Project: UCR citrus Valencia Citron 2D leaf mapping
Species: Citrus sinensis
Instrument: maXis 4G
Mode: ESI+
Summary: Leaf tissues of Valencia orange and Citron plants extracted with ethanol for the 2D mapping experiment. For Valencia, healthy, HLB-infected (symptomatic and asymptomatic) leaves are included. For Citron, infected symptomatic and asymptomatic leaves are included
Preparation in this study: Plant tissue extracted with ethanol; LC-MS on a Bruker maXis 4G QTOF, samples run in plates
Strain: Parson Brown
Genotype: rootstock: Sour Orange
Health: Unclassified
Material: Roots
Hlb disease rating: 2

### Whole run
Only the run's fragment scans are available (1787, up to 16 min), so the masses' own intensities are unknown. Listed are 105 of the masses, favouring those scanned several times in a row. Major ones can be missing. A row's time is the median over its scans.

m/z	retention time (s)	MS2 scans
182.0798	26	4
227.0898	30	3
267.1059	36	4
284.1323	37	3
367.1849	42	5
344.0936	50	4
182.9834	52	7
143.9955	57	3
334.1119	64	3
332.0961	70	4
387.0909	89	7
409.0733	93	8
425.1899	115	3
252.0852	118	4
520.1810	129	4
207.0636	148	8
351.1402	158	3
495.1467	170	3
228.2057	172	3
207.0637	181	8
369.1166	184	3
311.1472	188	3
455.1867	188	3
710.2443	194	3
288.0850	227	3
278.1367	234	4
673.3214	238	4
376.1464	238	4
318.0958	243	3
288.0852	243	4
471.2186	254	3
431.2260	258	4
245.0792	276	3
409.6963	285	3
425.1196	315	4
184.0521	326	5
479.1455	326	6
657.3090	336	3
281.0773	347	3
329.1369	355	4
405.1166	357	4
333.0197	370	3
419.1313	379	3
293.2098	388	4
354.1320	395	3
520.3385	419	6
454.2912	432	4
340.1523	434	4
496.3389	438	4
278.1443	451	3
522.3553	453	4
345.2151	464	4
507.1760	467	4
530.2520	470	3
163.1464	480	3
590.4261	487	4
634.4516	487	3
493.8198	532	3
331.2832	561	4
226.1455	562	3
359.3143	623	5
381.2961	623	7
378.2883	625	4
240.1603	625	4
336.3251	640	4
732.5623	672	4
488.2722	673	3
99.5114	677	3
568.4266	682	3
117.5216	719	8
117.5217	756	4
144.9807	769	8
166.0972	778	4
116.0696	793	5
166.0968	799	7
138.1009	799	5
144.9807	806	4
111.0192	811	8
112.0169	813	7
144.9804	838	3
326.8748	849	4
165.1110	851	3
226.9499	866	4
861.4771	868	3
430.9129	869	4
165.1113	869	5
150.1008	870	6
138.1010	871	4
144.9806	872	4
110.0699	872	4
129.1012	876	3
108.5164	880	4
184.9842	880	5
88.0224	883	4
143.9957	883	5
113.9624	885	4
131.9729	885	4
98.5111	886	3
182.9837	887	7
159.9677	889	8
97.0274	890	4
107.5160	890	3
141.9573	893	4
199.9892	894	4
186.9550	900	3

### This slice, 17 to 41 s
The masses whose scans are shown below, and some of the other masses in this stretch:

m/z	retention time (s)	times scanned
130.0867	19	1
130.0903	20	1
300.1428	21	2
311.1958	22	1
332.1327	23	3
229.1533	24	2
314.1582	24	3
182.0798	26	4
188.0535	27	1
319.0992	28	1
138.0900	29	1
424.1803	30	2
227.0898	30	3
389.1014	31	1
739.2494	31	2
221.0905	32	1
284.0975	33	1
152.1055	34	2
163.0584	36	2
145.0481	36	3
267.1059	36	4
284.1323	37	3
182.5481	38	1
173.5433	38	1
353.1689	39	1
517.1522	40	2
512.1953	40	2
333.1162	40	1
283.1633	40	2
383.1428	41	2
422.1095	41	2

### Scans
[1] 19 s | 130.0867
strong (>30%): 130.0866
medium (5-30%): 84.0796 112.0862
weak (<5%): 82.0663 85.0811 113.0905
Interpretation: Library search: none. No formula scored well. Losses from the precursor: CH2O2 to 84.0796. By mass alone: 84.0796 C5H10N+. Often a marker: 84.0796 (lysine or pipecolate immonium); isomers are possible.

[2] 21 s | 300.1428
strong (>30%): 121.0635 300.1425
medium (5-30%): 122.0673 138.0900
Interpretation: Likely formula C14H21NO6 ([M+H]+, ion C14H22NO6+). Confidence 0.99.
Peak formulas, by exact mass:
- 121.0635 C8H9O+
- 138.0900 C8H12NO+
- 300.1425 C14H22NO6+ precursor
Candidates for C14H21NO6 [M+H]+, with the chance of each:
- NCCc1ccc(OC2OC(CO)C(O)C(O)C2O)cc1 (in silico) (15%)
- not listed (85%)

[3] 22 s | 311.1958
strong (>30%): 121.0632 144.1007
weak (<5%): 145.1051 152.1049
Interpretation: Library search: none. Formula candidates: C16H27N2O4+ 0.61. Top candidate: [M+H]+ of C16H26N2O4. Assuming C16H27N2O4+: assigned ions: 152.1049 C9H14NO+, 144.1007 C7H14NO2+, 121.0632 C8H9O+.

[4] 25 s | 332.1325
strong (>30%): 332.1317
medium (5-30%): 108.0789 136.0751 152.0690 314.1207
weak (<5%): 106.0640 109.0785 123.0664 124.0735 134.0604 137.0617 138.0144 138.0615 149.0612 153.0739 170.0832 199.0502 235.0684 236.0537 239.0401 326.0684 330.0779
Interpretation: [M+H]+ of C14H21NO8; a weak lead is Pyridoxine + O-Hex, Cc1ncc(COC2OC(CO)C(O)C(O)C2O)c(CO)c1O or something close to it. Confidence 0.64.
Peak formulas, by exact mass:
- 106.0640 C7H8N+
- 108.0789 C7H10N+
- 124.0735 C7H10NO+
- 136.0751 C8H10NO+
- 152.0690 C8H10NO2+
- 236.0537 C11H10NO5+
- 314.1207 C14H20NO7+
- 332.1317 C14H22NO8+ precursor
Candidates for C14H21NO8 [M+H]+, with the chance of each:
- Pyridoxine + O-Hex, Cc1ncc(COC2OC(CO)C(O)C(O)C2O)c(CO)c1O (23%)
- Cc1ncc(COCC2OC(O)C(O)C(O)C2O)c(CO)c1O (6%)
- Cc1ncc(COC2(CO)OC(CO)C(O)C2O)c(CO)c1O (4%)
- not listed (67%)

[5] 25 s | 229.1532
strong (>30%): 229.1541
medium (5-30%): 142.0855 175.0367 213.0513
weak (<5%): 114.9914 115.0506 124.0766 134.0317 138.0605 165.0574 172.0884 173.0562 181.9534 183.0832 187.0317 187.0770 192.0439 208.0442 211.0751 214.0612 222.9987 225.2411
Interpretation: Tentative composition C11H21N2O3+. A better scan would help confirm this.

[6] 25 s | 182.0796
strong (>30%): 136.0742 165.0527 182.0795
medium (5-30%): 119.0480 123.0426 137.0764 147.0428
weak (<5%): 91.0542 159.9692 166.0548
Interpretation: Tyrosine, C9H11NO3, [M+H]+, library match (level 2). SMILES NC(Cc1ccc(O)cc1)C(=O)O.
Peak formulas, by exact mass:
- 119.0480 C8H7O+
- 123.0426 C7H7O2+
- 136.0742 C8H10NO+
- 147.0428 C9H7O2+
- 165.0527 C9H9O3+
- 182.0795 C9H12NO3+ precursor

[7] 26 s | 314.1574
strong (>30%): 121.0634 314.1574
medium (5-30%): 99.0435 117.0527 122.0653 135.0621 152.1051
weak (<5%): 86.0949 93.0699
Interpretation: Tentative composition C15H24NO6+. Confidence 0.50.
Peak formulas, by exact mass:
- 99.0435 C5H7O2+
- 117.0527 C5H9O3+
- 121.0634 C8H9O+
- 152.1051 C9H14NO+
- 314.1574 C15H24NO6+ precursor
Candidates for C15H23NO6 [M+H]+, with the chance of each:
- CNCCc1ccc(OC2OC(CO)C(O)C(O)C2O)cc1 (in silico) (15%)
- not listed (85%)

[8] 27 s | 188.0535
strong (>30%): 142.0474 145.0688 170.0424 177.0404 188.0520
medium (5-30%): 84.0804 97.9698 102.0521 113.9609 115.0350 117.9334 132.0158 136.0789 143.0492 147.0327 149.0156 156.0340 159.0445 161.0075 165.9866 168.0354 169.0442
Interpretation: Ion formula C7H10NO5+; adduct and structure open. A better scan would help confirm this.

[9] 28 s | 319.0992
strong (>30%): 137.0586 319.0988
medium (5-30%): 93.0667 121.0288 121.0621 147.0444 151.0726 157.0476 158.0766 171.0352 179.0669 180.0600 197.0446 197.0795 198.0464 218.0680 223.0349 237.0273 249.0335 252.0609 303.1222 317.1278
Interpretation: Tentative composition C11H20NaO9+. Another ion of the same compound would help confirm this.

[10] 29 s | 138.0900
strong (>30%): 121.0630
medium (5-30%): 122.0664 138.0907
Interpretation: Tentative composition C8H12NO+. Confidence 0.89.
Peak formulas, by exact mass:
- 121.0630 C8H9O+
- 138.0907 C8H12NO+ precursor

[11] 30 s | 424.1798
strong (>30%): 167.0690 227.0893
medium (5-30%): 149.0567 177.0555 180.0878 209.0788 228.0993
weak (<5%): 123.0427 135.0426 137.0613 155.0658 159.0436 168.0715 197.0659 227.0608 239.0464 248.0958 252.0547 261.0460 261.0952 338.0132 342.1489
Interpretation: Likely formula C17H26O11 ([M+NH4]+, ion C17H30NO11+). Confidence 0.94.
Peak formulas, by exact mass:
- 167.0690 C9H11O3+
- 209.0788 C11H13O4+
- 227.0893 C11H15O5+
- 228.0993 C14H14NO2+
Candidates for C17H26O11 [M+NH4]+, with the chance of each:
- COc1cc(C(O)C(O)CO)cc(OC)c1OC1OC(CO)C(O)C(O)C1O (15%)
- COc1cc(C(O)C(CO)OC2OC(CO)C(O)C(O)C2O)cc(OC)c1O (13%)
- COc1cc(C(OC2OC(CO)C(O)C(O)C2O)C(O)CO)cc(OC)c1O (12%)
- COc1cc(C(O)C(O)COC2OC(CO)C(O)C(O)C2O)cc(OC)c1O (3%)
- not listed (57%)

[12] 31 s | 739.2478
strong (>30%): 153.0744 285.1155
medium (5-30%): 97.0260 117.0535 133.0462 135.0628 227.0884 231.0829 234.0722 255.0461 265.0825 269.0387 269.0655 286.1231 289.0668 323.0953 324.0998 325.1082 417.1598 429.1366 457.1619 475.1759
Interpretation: Likely formula C27H46O23 ([M+H]+, ion C27H47O23+). Confidence 0.87.
Peak formulas, by exact mass:
- 97.0260 C5H5O2+
- 117.0535 C5H9O3+
- 135.0628 C5H11O4+
- 153.0744 C5H13O5+
- 227.0884 C11H15O5+
- 231.0829 C10H15O6+
- 255.0461 C11H11O7+
- 265.0825 C17H13O3+
- 269.0655 C12H13O7+
- 285.1155 C10H21O9+
- 289.0668 C15H13O6+
- 323.0953 C12H19O10+
- 325.1082 C12H21O10+
- 417.1598 C15H29O13+
Candidates for C27H46O23 [M+H]+, with the chance of each:
- COC1C(C(=O)O)OC(OC2C(OC3COC(OC(CO)C(O)C(O)CO)C(O)C3O)OCC(OC3OCC(O)C(O)C3O)C2O)C(O)C1O (9%)
- COC1C(C(=O)O)OC(OC2C(OC3COC(OC4COC(OC(CO)C(O)C(O)CO)C(O)C4O)C(O)C3O)OCC(O)C2O)C(O)C1O (in silico) (5%)
- not listed (86%)

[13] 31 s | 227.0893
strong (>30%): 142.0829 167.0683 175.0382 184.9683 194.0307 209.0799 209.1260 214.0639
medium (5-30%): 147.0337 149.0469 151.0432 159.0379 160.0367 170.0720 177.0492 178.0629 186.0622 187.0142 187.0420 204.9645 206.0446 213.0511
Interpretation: Tentative composition C11H15O5+. A better scan would help confirm this. Some main peaks are unassigned, so the spectrum may be mixed.

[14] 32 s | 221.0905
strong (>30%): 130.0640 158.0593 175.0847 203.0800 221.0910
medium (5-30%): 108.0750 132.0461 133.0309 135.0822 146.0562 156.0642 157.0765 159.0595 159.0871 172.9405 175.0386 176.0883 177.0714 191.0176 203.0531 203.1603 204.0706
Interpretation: Tentative composition C11H13N2O3+. A better scan would help confirm this. Confidence 0.86.
Peak formulas, by exact mass:
- 130.0640 C9H8N+
- 156.0642 C7H10NO3+
- 158.0593 C10H8NO+
- 175.0386 C10H7O3+
- 175.0847 C10H11N2O+
- 203.0800 C11H11N2O2+
- 221.0910 C11H13N2O3+ precursor

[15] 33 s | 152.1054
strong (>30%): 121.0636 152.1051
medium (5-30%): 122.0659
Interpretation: Ion formula C9H14NO+; adduct and structure open. Confidence 1.00.
Peak formulas, by exact mass:
- 121.0636 C8H9O+
- 152.1051 C9H14NO+ precursor

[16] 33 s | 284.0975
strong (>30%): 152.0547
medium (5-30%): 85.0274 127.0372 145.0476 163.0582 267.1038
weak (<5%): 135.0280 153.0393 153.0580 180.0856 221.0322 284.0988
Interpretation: [M+H]+ of C10H13N5O5; a weak lead is Guanosine, Nc1nc2c(ncn2C2OC(CO)C(O)C2O)c(=O)[nH]1 or something close to it. Confidence 0.61. Class: Purine nucleosides.
Peak formulas, by exact mass:
- 85.0274 C4H5O2+
- 127.0372 C6H7O3+
- 145.0476 C6H9O4+
- 152.0547 C5H6N5O+
- 163.0582 C6H11O5+
- 284.0988 C10H14N5O5+ precursor
Candidates for C10H13N5O5 [M+H]+, with the chance of each:
- Crotonoside, Nc1nc(O)nc2c1ncn2C1OC(CO)C(O)C1O (5%)
- Guanosine, Nc1nc2c(ncn2C2OC(CO)C(O)C2O)c(=O)[nH]1 (5%)
- not listed (90%)

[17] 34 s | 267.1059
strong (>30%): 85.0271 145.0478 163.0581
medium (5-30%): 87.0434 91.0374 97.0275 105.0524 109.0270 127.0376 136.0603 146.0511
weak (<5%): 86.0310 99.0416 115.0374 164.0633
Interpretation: Tentative composition C10H19O8+. Confidence 0.57.
Peak formulas, by exact mass:
- 85.0271 C4H5O2+
- 87.0434 C4H7O2+
- 91.0374 C3H7O3+
- 97.0275 C5H5O2+
- 105.0524 C4H9O3+
- 109.0270 C6H5O2+
- 127.0376 C6H7O3+
- 145.0478 C6H9O4+
- 163.0581 C6H11O5+

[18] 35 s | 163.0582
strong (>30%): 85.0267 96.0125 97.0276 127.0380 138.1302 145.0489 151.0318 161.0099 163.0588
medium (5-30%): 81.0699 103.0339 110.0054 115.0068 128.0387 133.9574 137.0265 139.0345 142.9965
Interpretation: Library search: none. No formula scored well.

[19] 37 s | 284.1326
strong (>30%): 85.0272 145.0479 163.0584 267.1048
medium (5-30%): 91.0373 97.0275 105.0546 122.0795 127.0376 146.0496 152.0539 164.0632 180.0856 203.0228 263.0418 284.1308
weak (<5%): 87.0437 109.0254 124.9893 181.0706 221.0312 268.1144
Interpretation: Likely formula C10H18O8 ([M+NH4]+, ion C10H22NO8+). Confidence 0.99.
Peak formulas, by exact mass:
- 85.0272 C4H5O2+
- 91.0373 C3H7O3+
- 97.0275 C5H5O2+
- 105.0546 C4H9O3+
- 127.0376 C6H7O3+
- 145.0479 C6H9O4+
- 152.0539 C4H10NO5+
- 163.0584 C6H11O5+
- 180.0856 C6H14NO5+
- 181.0706 C6H13O6+
- 267.1048 C10H19O8+
- 284.1308 C10H22NO8+ precursor

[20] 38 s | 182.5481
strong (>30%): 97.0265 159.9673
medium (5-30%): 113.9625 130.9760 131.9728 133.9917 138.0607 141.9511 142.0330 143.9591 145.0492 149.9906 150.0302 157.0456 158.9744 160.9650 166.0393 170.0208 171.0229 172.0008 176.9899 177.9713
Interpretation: Reads as inorganic or metal-containing ion. A better scan would help confirm this. Confidence 0.74.

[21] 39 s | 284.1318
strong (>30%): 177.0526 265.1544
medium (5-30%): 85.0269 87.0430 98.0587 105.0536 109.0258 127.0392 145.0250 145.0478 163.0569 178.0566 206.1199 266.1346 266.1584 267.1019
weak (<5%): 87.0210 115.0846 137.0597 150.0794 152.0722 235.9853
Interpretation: Tentative composition C10H22NO8+. A better scan would help confirm this. Some main peaks are unassigned, so the spectrum may be mixed.

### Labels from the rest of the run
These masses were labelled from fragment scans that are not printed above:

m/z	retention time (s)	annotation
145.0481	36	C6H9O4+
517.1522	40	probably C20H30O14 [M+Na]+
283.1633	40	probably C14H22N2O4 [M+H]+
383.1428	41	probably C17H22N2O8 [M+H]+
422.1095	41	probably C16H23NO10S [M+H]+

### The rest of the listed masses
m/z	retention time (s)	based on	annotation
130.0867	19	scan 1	no label
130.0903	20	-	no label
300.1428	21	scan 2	probably C14H21NO6 [M+H]+
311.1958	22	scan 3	no label
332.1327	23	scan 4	tentatively Pyridoxine + O-Hex or an isomer, C14H21NO8 [M+H]+
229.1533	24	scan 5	tentatively C11H21N2O3+
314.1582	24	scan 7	tentatively C15H24NO6+
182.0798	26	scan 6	putatively Tyrosine, C9H11NO3 [M+H]+
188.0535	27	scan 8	probably C7H10NO5+
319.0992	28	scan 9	tentatively C11H20NaO9+
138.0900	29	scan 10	tentatively C8H12NO+
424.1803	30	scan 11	probably C17H26O11 [M+NH4]+
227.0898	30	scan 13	tentatively C11H15O5+ (the spectrum may be mixed)
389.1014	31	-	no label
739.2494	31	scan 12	probably C27H46O23 [M+H]+
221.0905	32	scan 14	tentatively C11H13N2O3+
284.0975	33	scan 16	tentatively Guanosine or an isomer, C10H13N5O5 [M+H]+
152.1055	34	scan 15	C9H14NO+
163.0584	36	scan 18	no label
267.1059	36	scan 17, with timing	probably [M+H]+ of the molecule that gives 284.1323 (C10H18O8)
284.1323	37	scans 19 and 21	probably C10H18O8 [M+NH4]+
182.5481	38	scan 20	probably an inorganic or metal-containing ion
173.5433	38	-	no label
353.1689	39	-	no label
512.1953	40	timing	probably [M+NH4]+ of the molecule that gives 517.1522 (C20H30O14)
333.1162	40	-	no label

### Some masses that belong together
- At 37 s, 2 masses probably come from one molecule, C10H18O8: 284.1323 [M+NH4]+ and 267.1059 [M+H]+.
- At 40 s, 2 masses probably come from one molecule, C20H30O14: 517.1522 [M+Na]+ and 512.1953 [M+NH4]+.